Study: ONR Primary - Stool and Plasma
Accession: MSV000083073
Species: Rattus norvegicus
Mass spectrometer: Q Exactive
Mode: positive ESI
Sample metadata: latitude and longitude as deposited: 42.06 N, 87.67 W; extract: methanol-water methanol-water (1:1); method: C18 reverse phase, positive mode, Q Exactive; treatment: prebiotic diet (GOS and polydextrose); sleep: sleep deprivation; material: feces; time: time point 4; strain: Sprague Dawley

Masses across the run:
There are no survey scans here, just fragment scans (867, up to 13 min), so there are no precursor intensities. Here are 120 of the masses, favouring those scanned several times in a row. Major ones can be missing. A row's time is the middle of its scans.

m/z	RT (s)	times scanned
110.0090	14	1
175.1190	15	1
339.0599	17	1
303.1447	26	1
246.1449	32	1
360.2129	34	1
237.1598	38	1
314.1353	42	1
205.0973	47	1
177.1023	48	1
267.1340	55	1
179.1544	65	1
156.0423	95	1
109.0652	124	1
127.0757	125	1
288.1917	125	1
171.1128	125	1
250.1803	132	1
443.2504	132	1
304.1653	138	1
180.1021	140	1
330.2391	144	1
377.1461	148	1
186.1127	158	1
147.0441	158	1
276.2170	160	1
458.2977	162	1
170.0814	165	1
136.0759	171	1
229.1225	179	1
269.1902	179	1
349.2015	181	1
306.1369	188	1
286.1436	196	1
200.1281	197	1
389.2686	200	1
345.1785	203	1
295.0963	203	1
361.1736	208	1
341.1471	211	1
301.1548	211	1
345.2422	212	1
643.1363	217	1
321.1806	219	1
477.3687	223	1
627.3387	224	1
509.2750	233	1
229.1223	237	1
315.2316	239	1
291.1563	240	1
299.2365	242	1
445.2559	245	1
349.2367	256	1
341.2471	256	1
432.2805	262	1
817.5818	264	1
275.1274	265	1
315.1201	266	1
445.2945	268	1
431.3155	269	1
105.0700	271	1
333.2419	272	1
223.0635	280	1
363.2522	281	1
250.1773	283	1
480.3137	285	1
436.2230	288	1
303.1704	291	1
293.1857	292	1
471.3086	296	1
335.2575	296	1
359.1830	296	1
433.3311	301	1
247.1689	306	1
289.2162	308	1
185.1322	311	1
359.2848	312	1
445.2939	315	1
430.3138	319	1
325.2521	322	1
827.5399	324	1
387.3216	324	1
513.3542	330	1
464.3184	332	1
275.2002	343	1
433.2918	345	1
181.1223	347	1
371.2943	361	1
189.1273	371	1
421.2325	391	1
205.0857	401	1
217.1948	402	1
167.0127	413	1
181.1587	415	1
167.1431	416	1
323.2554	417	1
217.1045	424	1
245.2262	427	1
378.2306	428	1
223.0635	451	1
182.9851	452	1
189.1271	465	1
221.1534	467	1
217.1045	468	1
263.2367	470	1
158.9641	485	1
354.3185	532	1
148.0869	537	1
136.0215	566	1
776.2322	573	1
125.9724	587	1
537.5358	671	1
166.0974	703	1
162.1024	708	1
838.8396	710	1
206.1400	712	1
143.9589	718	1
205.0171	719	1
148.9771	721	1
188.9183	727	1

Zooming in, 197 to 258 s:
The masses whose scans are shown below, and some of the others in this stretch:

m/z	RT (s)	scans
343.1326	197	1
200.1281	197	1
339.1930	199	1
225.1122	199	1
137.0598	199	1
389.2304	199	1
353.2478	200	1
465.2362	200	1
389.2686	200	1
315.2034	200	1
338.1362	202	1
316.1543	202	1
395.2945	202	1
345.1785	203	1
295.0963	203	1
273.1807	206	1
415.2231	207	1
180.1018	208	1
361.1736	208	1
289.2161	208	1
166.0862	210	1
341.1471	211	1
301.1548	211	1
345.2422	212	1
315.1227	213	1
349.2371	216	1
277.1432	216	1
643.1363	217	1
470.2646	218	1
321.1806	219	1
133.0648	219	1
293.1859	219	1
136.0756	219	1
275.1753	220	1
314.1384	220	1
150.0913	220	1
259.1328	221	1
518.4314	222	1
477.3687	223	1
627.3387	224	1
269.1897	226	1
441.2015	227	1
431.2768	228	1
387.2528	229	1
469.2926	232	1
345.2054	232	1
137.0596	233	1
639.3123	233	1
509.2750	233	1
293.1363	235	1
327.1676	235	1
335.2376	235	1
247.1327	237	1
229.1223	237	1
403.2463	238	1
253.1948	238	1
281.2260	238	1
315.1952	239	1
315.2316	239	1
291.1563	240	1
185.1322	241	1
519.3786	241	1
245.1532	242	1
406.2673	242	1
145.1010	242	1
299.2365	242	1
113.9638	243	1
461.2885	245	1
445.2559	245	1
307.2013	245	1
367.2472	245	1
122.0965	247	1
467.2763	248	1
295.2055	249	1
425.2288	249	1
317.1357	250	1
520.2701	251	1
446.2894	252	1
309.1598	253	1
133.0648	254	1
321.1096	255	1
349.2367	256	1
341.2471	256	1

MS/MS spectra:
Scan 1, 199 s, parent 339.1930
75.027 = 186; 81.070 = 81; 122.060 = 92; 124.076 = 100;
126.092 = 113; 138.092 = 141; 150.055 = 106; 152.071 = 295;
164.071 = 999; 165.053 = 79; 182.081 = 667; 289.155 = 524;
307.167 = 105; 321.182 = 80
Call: Composition C20H28NaO3+; not identified further. This ion alone may not settle the call. Much of the strong signal is not assigned to this ion.

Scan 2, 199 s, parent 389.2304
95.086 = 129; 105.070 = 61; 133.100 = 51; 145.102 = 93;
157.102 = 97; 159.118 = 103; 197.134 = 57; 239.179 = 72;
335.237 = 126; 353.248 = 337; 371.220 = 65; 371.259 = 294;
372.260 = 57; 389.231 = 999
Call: Neutral losses: H2O to 371.220. Fragments with one fitting formula: 159.118 C12H15+, 157.102 C12H13+, 145.102 C11H13+, 105.070 C8H9+, 95.086 C7H11+.

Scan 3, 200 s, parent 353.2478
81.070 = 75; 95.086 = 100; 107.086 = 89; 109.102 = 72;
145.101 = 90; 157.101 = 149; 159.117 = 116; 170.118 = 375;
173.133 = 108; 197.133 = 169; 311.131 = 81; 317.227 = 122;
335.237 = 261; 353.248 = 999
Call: Ion formula probably C24H33O2+. Estimated probability 0.50. Class: Steroids and steroid derivatives.
Fragment ions:
  353.248 = precursor
  335.237 = C24H31O+ (loss of H2O)
  317.227 = C24H29+ (loss of 2 H2O)
  197.133 = C15H17+
  173.133 = C13H17+
  159.117 = C12H15+
  157.101 = C12H13+
  145.101 = C11H13+
  109.102 = C8H13+
  107.086 = C8H11+
  95.086 = C7H11+
  81.070 = C6H9+

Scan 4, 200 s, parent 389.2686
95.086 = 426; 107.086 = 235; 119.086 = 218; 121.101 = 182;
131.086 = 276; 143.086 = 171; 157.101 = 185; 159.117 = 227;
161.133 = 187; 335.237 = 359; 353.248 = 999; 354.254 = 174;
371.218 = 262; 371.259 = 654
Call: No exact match. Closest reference: Carda-5,20(22)-dienolide, 3,14-dihydroxy-, (3beta,9xi)-, CC12CCC(O)CC1=CCC1C2CCC2(C)C(C3=CC(=O)OC3)CCC12O ([M+H]+ 373.2373), shifted by +16.0313 (+CH4). So [M+H]+ of C24H36O4. The link is tentative.
Fragment ions:
  371.259 = C24H35O3+ (loss of H2O)
  353.248 = C24H33O2+ (loss of 2 H2O)
  335.237 = C24H31O+ (loss of 3 H2O)
  161.133 = C12H17+
  159.117 = C12H15+
  157.101 = C12H13+
  143.086 = C11H11+
  131.086 = C10H11+
  121.101 = C9H13+
  119.086 = C9H11+
  107.086 = C8H11+
  95.086 = C7H11+

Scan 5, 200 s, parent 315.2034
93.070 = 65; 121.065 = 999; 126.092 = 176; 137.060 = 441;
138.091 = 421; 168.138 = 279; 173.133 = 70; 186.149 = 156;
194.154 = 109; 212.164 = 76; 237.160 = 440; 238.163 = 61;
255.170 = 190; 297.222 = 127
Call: Fragments with one fitting formula: 173.133 C13H17+, 168.138 C10H18NO+, 138.091 C8H12NO+, 126.092 C7H12NO+, 121.065 C8H9O+, 93.070 C7H9+.

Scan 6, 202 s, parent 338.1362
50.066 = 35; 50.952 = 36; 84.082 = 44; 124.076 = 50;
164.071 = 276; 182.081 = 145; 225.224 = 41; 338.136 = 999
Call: Ion formula probably C18H21NNaO4+. Estimated probability 0.69.
Fragment ions:
  338.136 = precursor
  182.081 = C9H12NO3+
  164.071 = C9H10NO2+
  124.076 = C7H10NO+
  84.082 = C5H10N+

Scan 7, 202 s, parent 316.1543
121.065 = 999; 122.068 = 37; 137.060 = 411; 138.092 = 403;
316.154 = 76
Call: C18H22NO4+; most likely C18H21NO4 as [M+H]+. No structure assigned. Estimated probability 0.99. Class: Phenols.
Fragment ions:
  316.154 = precursor
  138.092 = C8H12NO+
  137.060 = C8H9O2+
  121.065 = C8H9O+
Structure candidates for C18H21NO4 [M+H]+, most likely first:
  n-dihydroferuloyltyramine, COc1cc(CCC(=O)NCCc2ccc(O)cc2)ccc1O (0.46)
  something else (0.54)

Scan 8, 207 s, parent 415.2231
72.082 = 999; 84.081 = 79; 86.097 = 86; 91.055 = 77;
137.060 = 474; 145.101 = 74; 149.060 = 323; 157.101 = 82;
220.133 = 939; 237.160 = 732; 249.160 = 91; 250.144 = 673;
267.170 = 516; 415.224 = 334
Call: C23H31N2O5+; most likely C23H30N2O5 as [M+H]+. No structure assigned. Estimated probability 0.95. Class: Phenols.
Fragment ions:
  415.224 = precursor
  267.170 = C14H23N2O3+
  250.144 = C14H20NO3+
  249.160 = C14H21N2O2+
  237.160 = C13H21N2O2+
  220.133 = C13H18NO2+
  157.101 = C12H13+
  149.060 = C9H9O2+
  145.101 = C11H13+
  137.060 = C8H9O2+
  91.055 = C7H7+
  86.097 = C5H12N+
  84.081 = C5H10N+
  72.082 = C4H10N+
Structure candidates for C23H30N2O5 [M+H]+, most likely first:
  COc1cc(CCC(=O)NCCCCNC(=O)CCc2ccc(O)cc2)ccc1O (in silico) (0.20)
  something else (0.80)

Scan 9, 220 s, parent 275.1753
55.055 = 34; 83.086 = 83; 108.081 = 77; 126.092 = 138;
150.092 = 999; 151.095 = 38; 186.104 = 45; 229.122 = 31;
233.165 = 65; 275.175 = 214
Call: Ion formula probably C16H23N2O2+. Estimated probability 0.73.
Fragment ions:
  275.175 = precursor
  233.165 = C14H21N2O+ (loss of C2H2O)
  150.092 = C9H12NO+
  126.092 = C7H12NO+
  108.081 = C7H10N+
  83.086 = C6H11+

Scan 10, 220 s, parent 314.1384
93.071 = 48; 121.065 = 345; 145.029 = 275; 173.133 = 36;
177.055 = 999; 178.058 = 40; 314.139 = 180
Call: Formula C18H19NO4, ion [M+H]+. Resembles feruloyltyramine (COc1cc(C=CC(O)=NCCc2ccc(O)cc2)ccc1O) but not peak for peak; possibly an isomer. Compound class: Phenols.
Fragment ions:
  314.139 = precursor
  177.055 = C10H9O3+
  145.029 = C9H5O2+
  121.065 = C8H9O+
  93.071 = C7H9+

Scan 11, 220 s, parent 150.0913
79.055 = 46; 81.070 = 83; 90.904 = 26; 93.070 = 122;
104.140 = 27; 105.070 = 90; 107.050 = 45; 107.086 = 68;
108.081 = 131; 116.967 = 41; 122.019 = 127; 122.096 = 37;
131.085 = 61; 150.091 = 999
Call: Composition C9H12NO+; not identified further. Estimated probability 1.00.
Fragment ions:
  150.091 = precursor
  122.096 = C8H12N+ (loss of CO)
  108.081 = C7H10N+ (loss of C2H2O)
  107.086 = C8H11+ (loss of HNCO)
  107.050 = C7H7O+ (loss of C2H5N)
  105.070 = C8H9+ (loss of CH3NO)
  93.070 = C7H9+ (loss of C2H3NO)
  81.070 = C6H9+ (loss of C3H3NO)
  79.055 = C6H7+ (loss of C3H5NO)

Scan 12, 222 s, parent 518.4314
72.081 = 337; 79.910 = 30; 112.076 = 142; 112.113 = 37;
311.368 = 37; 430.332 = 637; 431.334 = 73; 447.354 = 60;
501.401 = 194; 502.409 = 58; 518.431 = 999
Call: C31H56N3O3+; most likely C31H55N3O3 as [M+H]+. No structure assigned. Estimated probability 0.99. Class: Steroids and steroid derivatives.
Fragment ions:
  518.431 = precursor
  430.332 = C27H44NO3+ (loss of C4H12N2)
  311.368 = C22H47+
  112.113 = C7H14N+
  112.076 = C6H10NO+
  72.081 = C4H10N+

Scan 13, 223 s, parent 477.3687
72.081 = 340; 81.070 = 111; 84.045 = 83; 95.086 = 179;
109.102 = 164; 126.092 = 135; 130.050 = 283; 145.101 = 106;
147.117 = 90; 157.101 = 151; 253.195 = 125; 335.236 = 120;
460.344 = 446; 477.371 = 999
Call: C28H49N2O4+; most likely C28H48N2O4 as [M+H]+. No structure assigned. Estimated probability 0.81. Class: Steroids and steroid derivatives.
Fragment ions:
  477.371 = precursor
  460.344 = C28H46NO4+ (loss of NH3)
  253.195 = C19H25+
  157.101 = C12H13+
  147.117 = C11H15+
  145.101 = C11H13+
  130.050 = C5H8NO3+
  126.092 = C7H12NO+
  109.102 = C8H13+
  95.086 = C7H11+
  84.045 = C4H6NO+
  81.070 = C6H9+
  72.081 = C4H10N+
Structure candidates for C28H48N2O4 [M+H]+, most likely first:
  CC(CCC(=O)NCCCCN)C1CCC2C3C(=O)C(O)C4CC(O)CCC4(C)C3CCC12C (in silico) (0.11)
  CC(CCC(=O)NCCCCN)C1CCC2C3C(=O)CC4CC(O)CCC4(C)C3CC(O)C12C (in silico) (0.03)
  something else (0.86)

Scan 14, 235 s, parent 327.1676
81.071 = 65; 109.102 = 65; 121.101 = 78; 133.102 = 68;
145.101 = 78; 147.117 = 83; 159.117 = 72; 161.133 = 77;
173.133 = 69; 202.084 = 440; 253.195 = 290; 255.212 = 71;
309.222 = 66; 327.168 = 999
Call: Ion formula probably C17H24N2NaO3+. This scan alone may not settle the call. Estimated probability 0.79.
Fragment ions:
  327.168 = precursor
  202.084 = C10H13NNaO2+
  173.133 = C13H17+
  161.133 = C12H17+
  159.117 = C12H15+
  147.117 = C11H15+
  145.101 = C11H13+
  133.102 = C10H13+
  121.101 = C9H13+
  109.102 = C8H13+
  81.071 = C6H9+

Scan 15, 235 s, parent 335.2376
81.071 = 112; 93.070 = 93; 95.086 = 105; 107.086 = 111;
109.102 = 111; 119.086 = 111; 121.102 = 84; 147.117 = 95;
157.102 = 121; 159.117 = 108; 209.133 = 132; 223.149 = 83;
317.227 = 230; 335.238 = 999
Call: Composition C24H31O+; not identified further. This scan alone may not settle the call. Estimated probability 0.95.
Fragment ions:
  335.238 = precursor
  317.227 = C24H29+ (loss of H2O)
  223.149 = C17H19+
  209.133 = C16H17+
  159.117 = C12H15+
  157.102 = C12H13+
  147.117 = C11H15+
  121.102 = C9H13+
  119.086 = C9H11+
  109.102 = C8H13+
  107.086 = C8H11+
  95.086 = C7H11+
  93.070 = C7H9+
  81.071 = C6H9+

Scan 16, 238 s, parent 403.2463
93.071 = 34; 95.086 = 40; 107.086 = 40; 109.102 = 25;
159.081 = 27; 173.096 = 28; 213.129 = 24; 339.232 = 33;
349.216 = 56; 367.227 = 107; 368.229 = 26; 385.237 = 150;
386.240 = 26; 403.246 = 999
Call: C24H35O5+; most likely C24H34O5 as [M+H]+. No structure assigned. Estimated probability 0.84. Class: Steroids and steroid derivatives.
Fragment ions:
  403.246 = precursor
  385.237 = C24H33O4+ (loss of H2O)
  367.227 = C24H31O3+ (loss of 2 H2O)
  349.216 = C24H29O2+ (loss of 3 H2O)
  339.232 = C23H31O2+ (loss of CH2O2 + H2O)
  213.129 = C15H17O+
  173.096 = C12H13O+
  159.081 = C11H11O+
  109.102 = C8H13+
  107.086 = C8H11+
  95.086 = C7H11+
  93.071 = C7H9+
Structure candidates for C24H34O5 [M+H]+, most likely first:
  Dehydrocholic acid, CC(CCC(=O)O)C1CCC2C3C(=O)CC4CC(=O)CCC4(C)C3CC(=O)C12C (0.26)
  3,12,15-Trioxo-5beta-cholan-24-oic Acid, CC(CCC(=O)O)C1CC(=O)C2C3CCC4CC(=O)CCC4(C)C3CC(=O)C12C (0.05)
  CC(CCC(=O)O)C1CCC2C3CC(=O)C4CC(=O)CCC4(C)C3CC(=O)C12C (0.05)
  CC(CCC(=O)O)C1CCC2C3CCC4=C(O)C(=O)CCC4(C)C3CC(=O)C12C (0.03)
  something else (0.61)

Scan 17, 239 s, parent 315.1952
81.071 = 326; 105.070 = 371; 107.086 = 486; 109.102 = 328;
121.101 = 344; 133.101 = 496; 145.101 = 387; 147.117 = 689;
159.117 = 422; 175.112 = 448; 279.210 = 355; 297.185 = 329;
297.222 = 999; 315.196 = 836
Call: Composition C20H27O3+; not identified further. Estimated probability 1.00.
Fragment ions:
  315.196 = precursor
  297.185 = C20H25O2+ (loss of H2O)
  175.112 = C12H15O+
  159.117 = C12H15+
  147.117 = C11H15+
  145.101 = C11H13+
  133.101 = C10H13+
  121.101 = C9H13+
  109.102 = C8H13+
  107.086 = C8H11+
  105.070 = C8H9+
  81.071 = C6H9+

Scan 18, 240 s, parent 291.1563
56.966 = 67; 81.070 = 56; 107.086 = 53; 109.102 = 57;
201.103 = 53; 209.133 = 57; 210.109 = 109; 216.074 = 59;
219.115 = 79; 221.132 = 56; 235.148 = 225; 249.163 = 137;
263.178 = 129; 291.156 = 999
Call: Ion formula probably C15H24NaO4+. This scan alone may not settle the call.

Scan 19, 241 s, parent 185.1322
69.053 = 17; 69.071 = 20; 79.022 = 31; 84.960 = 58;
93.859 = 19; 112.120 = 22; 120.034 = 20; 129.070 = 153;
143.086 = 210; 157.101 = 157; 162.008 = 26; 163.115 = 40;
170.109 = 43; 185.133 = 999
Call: Composition C14H17+; not identified further. This scan alone may not settle the call. Estimated probability 0.97.
Fragment ions:
  185.133 = precursor
  170.109 = C13H14+•
  157.101 = C12H13+ (loss of C2H4)
  143.086 = C11H11+ (loss of C3H6)
  129.070 = C10H9+ (loss of C4H8)
  69.071 = C5H9+

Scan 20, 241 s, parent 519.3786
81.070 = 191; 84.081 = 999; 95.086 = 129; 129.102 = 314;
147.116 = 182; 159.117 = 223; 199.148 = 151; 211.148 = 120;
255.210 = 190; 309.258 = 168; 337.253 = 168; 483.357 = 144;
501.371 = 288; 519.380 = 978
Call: Composition C30H51N2O5+; not identified further. Estimated probability 0.99. Class: Steroids and steroid derivatives.
Fragment ions:
  519.380 = precursor
  501.371 = C30H49N2O4+ (loss of H2O)
  309.258 = C23H33+
  211.148 = C16H19+
  199.148 = C15H19+
  159.117 = C12H15+
  129.102 = C6H13N2O+
  95.086 = C7H11+
  84.081 = C5H10N+
  81.070 = C6H9+

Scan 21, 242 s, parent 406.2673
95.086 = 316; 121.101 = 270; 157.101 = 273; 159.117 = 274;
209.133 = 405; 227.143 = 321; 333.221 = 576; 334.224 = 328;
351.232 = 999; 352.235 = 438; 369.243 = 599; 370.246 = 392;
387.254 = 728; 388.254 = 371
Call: C24H37O5+; most likely C24H36O5 as [M+H]+. No structure assigned. Estimated probability 0.71. Class: Steroids and steroid derivatives. What was isolated is the M+1 isotope of that ion.

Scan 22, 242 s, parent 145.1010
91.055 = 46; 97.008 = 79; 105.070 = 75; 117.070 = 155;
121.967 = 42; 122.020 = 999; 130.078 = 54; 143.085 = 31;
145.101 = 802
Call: Composition C11H13+; not identified further. Much of the strong signal is not assigned to this ion.

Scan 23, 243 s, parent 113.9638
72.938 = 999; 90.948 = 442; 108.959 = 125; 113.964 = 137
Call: Reads as iron adduct ion (FeC2H4NO+). Estimated probability 0.97.

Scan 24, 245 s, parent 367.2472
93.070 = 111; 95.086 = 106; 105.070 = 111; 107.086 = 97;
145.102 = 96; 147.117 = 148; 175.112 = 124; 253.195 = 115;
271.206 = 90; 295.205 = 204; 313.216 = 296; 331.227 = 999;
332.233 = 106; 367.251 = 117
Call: C21H35O5+; most likely C21H34O5 as [M+H]+. No structure assigned. Estimated probability 0.96. Class: Steroids and steroid derivatives.
Fragment ions:
  367.251 = precursor
  331.227 = C21H31O3+ (loss of 2 H2O)
  313.216 = C21H29O2+ (loss of 3 H2O)
  295.205 = C21H27O+
  271.206 = C19H27O+
  253.195 = C19H25+
  175.112 = C12H15O+
  147.117 = C11H15+
  145.102 = C11H13+
  107.086 = C8H11+
  105.070 = C8H9+
  95.086 = C7H11+
  93.070 = C7H9+
Structure candidates for C21H34O5 [M+H]+, most likely first:
  Cortolone, CC12CCC(O)CC1CCC1C2C(=O)CC2(C)C1CCC2(O)C(O)CO (0.19)
  CC12CC(=O)C3C(CCC4C(O)C(O)CCC43C)C1CCC2C(O)CO (in silico) (0.03)
  something else (0.78)

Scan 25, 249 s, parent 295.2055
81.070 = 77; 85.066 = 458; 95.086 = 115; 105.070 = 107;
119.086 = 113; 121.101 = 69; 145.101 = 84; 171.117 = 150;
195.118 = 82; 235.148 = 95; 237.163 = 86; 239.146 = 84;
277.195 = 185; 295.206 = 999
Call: Ion formula probably C21H27O+. Estimated probability 0.87.
Fragment ions:
  295.206 = precursor
  277.195 = C21H25+ (loss of H2O)
  237.163 = C18H21+ (loss of C3H6O)
  235.148 = C18H19+ (loss of C3H8O)
  195.118 = C15H15+
  171.117 = C13H15+
  145.101 = C11H13+
  121.101 = C9H13+
  119.086 = C9H11+
  105.070 = C8H9+
  95.086 = C7H11+
  85.066 = C5H9O+
  81.070 = C6H9+

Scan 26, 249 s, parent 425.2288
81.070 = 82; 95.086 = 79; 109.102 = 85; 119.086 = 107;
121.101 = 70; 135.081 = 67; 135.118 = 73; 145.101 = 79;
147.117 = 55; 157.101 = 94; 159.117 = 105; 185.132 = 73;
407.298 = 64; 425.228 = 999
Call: [M+Na]+ of C24H34O5; a weak lead is Gamabufotalin, CC12CCC(O)CC1CCC1C2C(O)CC2(C)C(c3ccc(=O)oc3)CCC12O or something close to it. Estimated probability 0.54. Class: Steroids and steroid derivatives. This scan alone may not settle the call.
Fragment ions:
  425.228 = precursor
  185.132 = C14H17+
  159.117 = C12H15+
  157.101 = C12H13+
  147.117 = C11H15+
  145.101 = C11H13+
  135.118 = C10H15+
  135.081 = C9H11O+
  121.101 = C9H13+
  119.086 = C9H11+
  109.102 = C8H13+
  95.086 = C7H11+
  81.070 = C6H9+
Structure candidates for C24H34O5 [M+Na]+, most likely first:
  Gamabufotalin, CC12CCC(O)CC1CCC1C2C(O)CC2(C)C(c3ccc(=O)oc3)CCC12O (0.19)
  Telocinobufagin, CC12CCC(O)CC1(O)CCC1C2CCC2(C)C(c3ccc(=O)oc3)CCC12O (0.11)
  19-Hydroxybufalin, CC12CCC3C(CCC4CC(O)CCC43CO)C1(O)CCC2c1ccc(=O)oc1 (0.07)
  12alpha-hydroxybufalin, CC12CCC(O)CC1CCC1C2CC(O)C2(C)C(c3ccc(=O)oc3)CCC12O (0.06)
  CC12CCC(O)CC1CCC1C2C(O)CC2(C)C(c3ccc(=O)oc3)CC(O)C12 (0.05)
  something else (0.52)

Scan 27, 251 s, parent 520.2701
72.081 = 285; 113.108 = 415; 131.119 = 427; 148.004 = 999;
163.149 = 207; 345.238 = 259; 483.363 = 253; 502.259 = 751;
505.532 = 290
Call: Ion formula probably C26H43NNaO6S+. Estimated probability 0.72.
Fragment ions:
  502.259 = C26H41NNaO5S+ (loss of H2O)
  163.149 = C12H19+
  72.081 = C4H10N+

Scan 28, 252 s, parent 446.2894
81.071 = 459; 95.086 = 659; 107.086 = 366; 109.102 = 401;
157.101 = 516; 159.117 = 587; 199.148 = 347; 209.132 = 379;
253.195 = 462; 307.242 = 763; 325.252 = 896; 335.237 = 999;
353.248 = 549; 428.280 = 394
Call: Composition C26H40NO5+; not identified further. Estimated probability 0.99. Class: Steroids and steroid derivatives.
Fragment ions:
  428.280 = C26H38NO4+ (loss of H2O)
  353.248 = C24H33O2+ (loss of C2H7NO3)
  335.237 = C24H31O+
  325.252 = C23H33O+
  307.242 = C23H31+
  253.195 = C19H25+
  209.132 = C16H17+
  199.148 = C15H19+
  159.117 = C12H15+
  157.101 = C12H13+
  109.102 = C8H13+
  107.086 = C8H11+
  95.086 = C7H11+
  81.071 = C6H9+

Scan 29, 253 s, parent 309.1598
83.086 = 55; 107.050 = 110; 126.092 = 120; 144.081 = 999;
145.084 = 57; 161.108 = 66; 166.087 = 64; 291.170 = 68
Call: Ion formula probably C19H21N2O2+. Estimated probability 0.68.
Fragment ions:
  166.087 = C9H12NO2+
  161.108 = C10H13N2+
  144.081 = C10H10N+
  126.092 = C7H12NO+
  107.050 = C7H7O+
  83.086 = C6H11+

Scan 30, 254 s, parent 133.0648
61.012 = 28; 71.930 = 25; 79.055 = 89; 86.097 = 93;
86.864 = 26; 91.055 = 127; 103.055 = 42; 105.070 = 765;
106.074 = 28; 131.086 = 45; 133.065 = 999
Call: Neutral losses: CO to 105.070, C2H2O to 91.055. Fragments with one fitting formula: 105.070 C8H9+, 103.055 C8H7+, 91.055 C7H7+, 86.097 C5H12N+, 79.055 C6H7+.

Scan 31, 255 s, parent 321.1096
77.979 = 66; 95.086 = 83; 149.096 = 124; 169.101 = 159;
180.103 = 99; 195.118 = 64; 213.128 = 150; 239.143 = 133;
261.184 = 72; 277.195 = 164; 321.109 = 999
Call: Ion formula probably C18H18NaO4+. This scan alone may not settle the call. Estimated probability 0.69.
Fragment ions:
  321.109 = precursor
  213.128 = C15H17O+
  195.118 = C15H15+
  169.101 = C13H13+
  149.096 = C10H13O+
  95.086 = C7H11+
Structure candidates for C18H18O4 [M+Na]+, most likely first:
  metochalcone, COc1ccc(C=CC(=O)c2ccc(OC)cc2OC)cc1 (0.21)
  3-(3,4-dimethoxyphenyl)-1-(4-methoxyphenyl)prop-2-en-1-one, COc1ccc(C(=O)C=Cc2ccc(OC)c(OC)c2)cc1 (0.03)
  something else (0.76)

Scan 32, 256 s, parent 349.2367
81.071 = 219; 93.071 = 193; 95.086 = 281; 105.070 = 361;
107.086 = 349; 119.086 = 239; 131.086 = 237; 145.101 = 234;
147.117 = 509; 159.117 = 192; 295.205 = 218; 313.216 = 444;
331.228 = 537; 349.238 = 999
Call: [M+H]+ of C21H32O4; a weak lead is Alfadolone, CC12CC(=O)C3C(CCC4CC(O)CCC43C)C1CCC2C(=O)CO or something close to it. Estimated probability 0.67.
Fragment ions:
  349.238 = precursor
  331.228 = C21H31O3+ (loss of H2O)
  313.216 = C21H29O2+ (loss of 2 H2O)
  295.205 = C21H27O+ (loss of 3 H2O)
  159.117 = C12H15+
  147.117 = C11H15+
  145.101 = C11H13+
  131.086 = C10H11+
  119.086 = C9H11+
  107.086 = C8H11+
  105.070 = C8H9+
  95.086 = C7H11+
  93.071 = C7H9+
  81.071 = C6H9+
Structure candidates for C21H32O4 [M+H]+, most likely first:
  Alfadolone, CC12CC(=O)C3C(CCC4CC(O)CCC43C)C1CCC2C(=O)CO (0.23)
  CC(=O)C1(O)CCC2C3CCC4CC(O)CCC4(C)C3C(=O)CC21C (0.20)
  CC(=O)C1CCC2C3CCC4CC(O)C(O)CC4(C)C3C(=O)CC12C (0.07)
  something else (0.50)

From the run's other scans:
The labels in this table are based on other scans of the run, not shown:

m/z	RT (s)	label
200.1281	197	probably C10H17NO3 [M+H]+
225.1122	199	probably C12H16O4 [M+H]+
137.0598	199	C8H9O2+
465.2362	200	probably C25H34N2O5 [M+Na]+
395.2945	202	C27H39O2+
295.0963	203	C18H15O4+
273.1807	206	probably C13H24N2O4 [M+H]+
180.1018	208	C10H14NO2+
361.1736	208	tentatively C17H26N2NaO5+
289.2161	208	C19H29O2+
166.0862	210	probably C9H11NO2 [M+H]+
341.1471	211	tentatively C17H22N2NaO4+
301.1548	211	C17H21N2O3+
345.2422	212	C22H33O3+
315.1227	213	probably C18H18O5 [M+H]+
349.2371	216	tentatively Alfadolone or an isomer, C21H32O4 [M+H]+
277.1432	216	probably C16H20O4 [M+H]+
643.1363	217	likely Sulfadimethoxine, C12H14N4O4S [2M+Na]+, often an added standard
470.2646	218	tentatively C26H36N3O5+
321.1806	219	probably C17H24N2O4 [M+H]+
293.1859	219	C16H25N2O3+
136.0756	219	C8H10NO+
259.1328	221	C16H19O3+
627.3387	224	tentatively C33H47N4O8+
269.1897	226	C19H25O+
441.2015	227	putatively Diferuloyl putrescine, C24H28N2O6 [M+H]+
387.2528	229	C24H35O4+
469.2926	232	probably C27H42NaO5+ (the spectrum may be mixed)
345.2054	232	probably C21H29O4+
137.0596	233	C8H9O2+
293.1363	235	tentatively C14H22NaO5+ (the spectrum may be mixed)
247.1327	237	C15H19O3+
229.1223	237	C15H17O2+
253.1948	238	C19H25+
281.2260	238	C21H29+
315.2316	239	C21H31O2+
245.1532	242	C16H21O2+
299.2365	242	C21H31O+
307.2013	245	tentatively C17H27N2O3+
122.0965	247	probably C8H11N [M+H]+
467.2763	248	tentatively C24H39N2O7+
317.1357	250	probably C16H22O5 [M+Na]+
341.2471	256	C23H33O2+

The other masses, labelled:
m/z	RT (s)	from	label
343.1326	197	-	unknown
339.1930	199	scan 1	probably C20H28NaO3+ (the spectrum may be mixed)
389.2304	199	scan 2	unknown
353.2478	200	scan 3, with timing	probably [M+H-2H2O]+ of the molecule that gives 389.2686 (C24H36O4)
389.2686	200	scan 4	probably C24H36O4 [M+H]+
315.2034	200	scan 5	unknown
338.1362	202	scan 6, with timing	probably [M+Na]+ of the molecule that gives 316.1543 (C18H21NO4)
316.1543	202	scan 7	probably C18H21NO4 [M+H]+
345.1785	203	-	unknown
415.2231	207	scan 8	probably C23H30N2O5 [M+H]+
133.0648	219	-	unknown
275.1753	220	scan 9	tentatively C16H23N2O2+
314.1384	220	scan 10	tentatively feruloyltyramine or an isomer, C18H19NO4 [M+H]+
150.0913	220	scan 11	C9H12NO+
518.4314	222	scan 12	probably C31H55N3O3 [M+H]+
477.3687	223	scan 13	probably C28H48N2O4 [M+H]+
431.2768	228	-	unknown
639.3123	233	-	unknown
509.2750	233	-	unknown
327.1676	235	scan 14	tentatively C17H24N2NaO3+
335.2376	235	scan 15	probably C24H31O+
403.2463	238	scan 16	probably C24H34O5 [M+H]+
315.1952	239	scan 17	C20H27O3+
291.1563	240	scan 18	tentatively C15H24NaO4+
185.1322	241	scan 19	probably C14H17+
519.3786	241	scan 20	C30H51N2O5+
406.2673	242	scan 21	perhaps an isotope peak of C24H37O5+
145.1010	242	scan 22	probably C11H13+ (the spectrum may be mixed)
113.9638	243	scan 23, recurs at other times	probably an iron adduct ion (perhaps background, or a peak's tail)
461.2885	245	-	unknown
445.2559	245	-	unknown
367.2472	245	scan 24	probably C21H34O5 [M+H]+
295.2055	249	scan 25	tentatively C21H27O+
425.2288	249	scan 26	tentatively Gamabufotalin or an isomer, C24H34O5 [M+Na]+
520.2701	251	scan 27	tentatively C26H43NNaO6S+
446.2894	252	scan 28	C26H40NO5+
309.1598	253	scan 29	tentatively C19H21N2O2+
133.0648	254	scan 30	unknown
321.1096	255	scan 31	tentatively C18H18NaO4+
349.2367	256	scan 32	tentatively Alfadolone or an isomer, C21H32O4 [M+H]+

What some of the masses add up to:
- At 200 s, 2 masses probably come from one molecule, C24H36O4: 389.2686 [M+H]+ and 353.2478 [M+H-2H2O]+.
- At 202 s, 2 masses probably come from one molecule, C18H21NO4: 316.1543 [M+H]+ and 338.1362 [M+Na]+.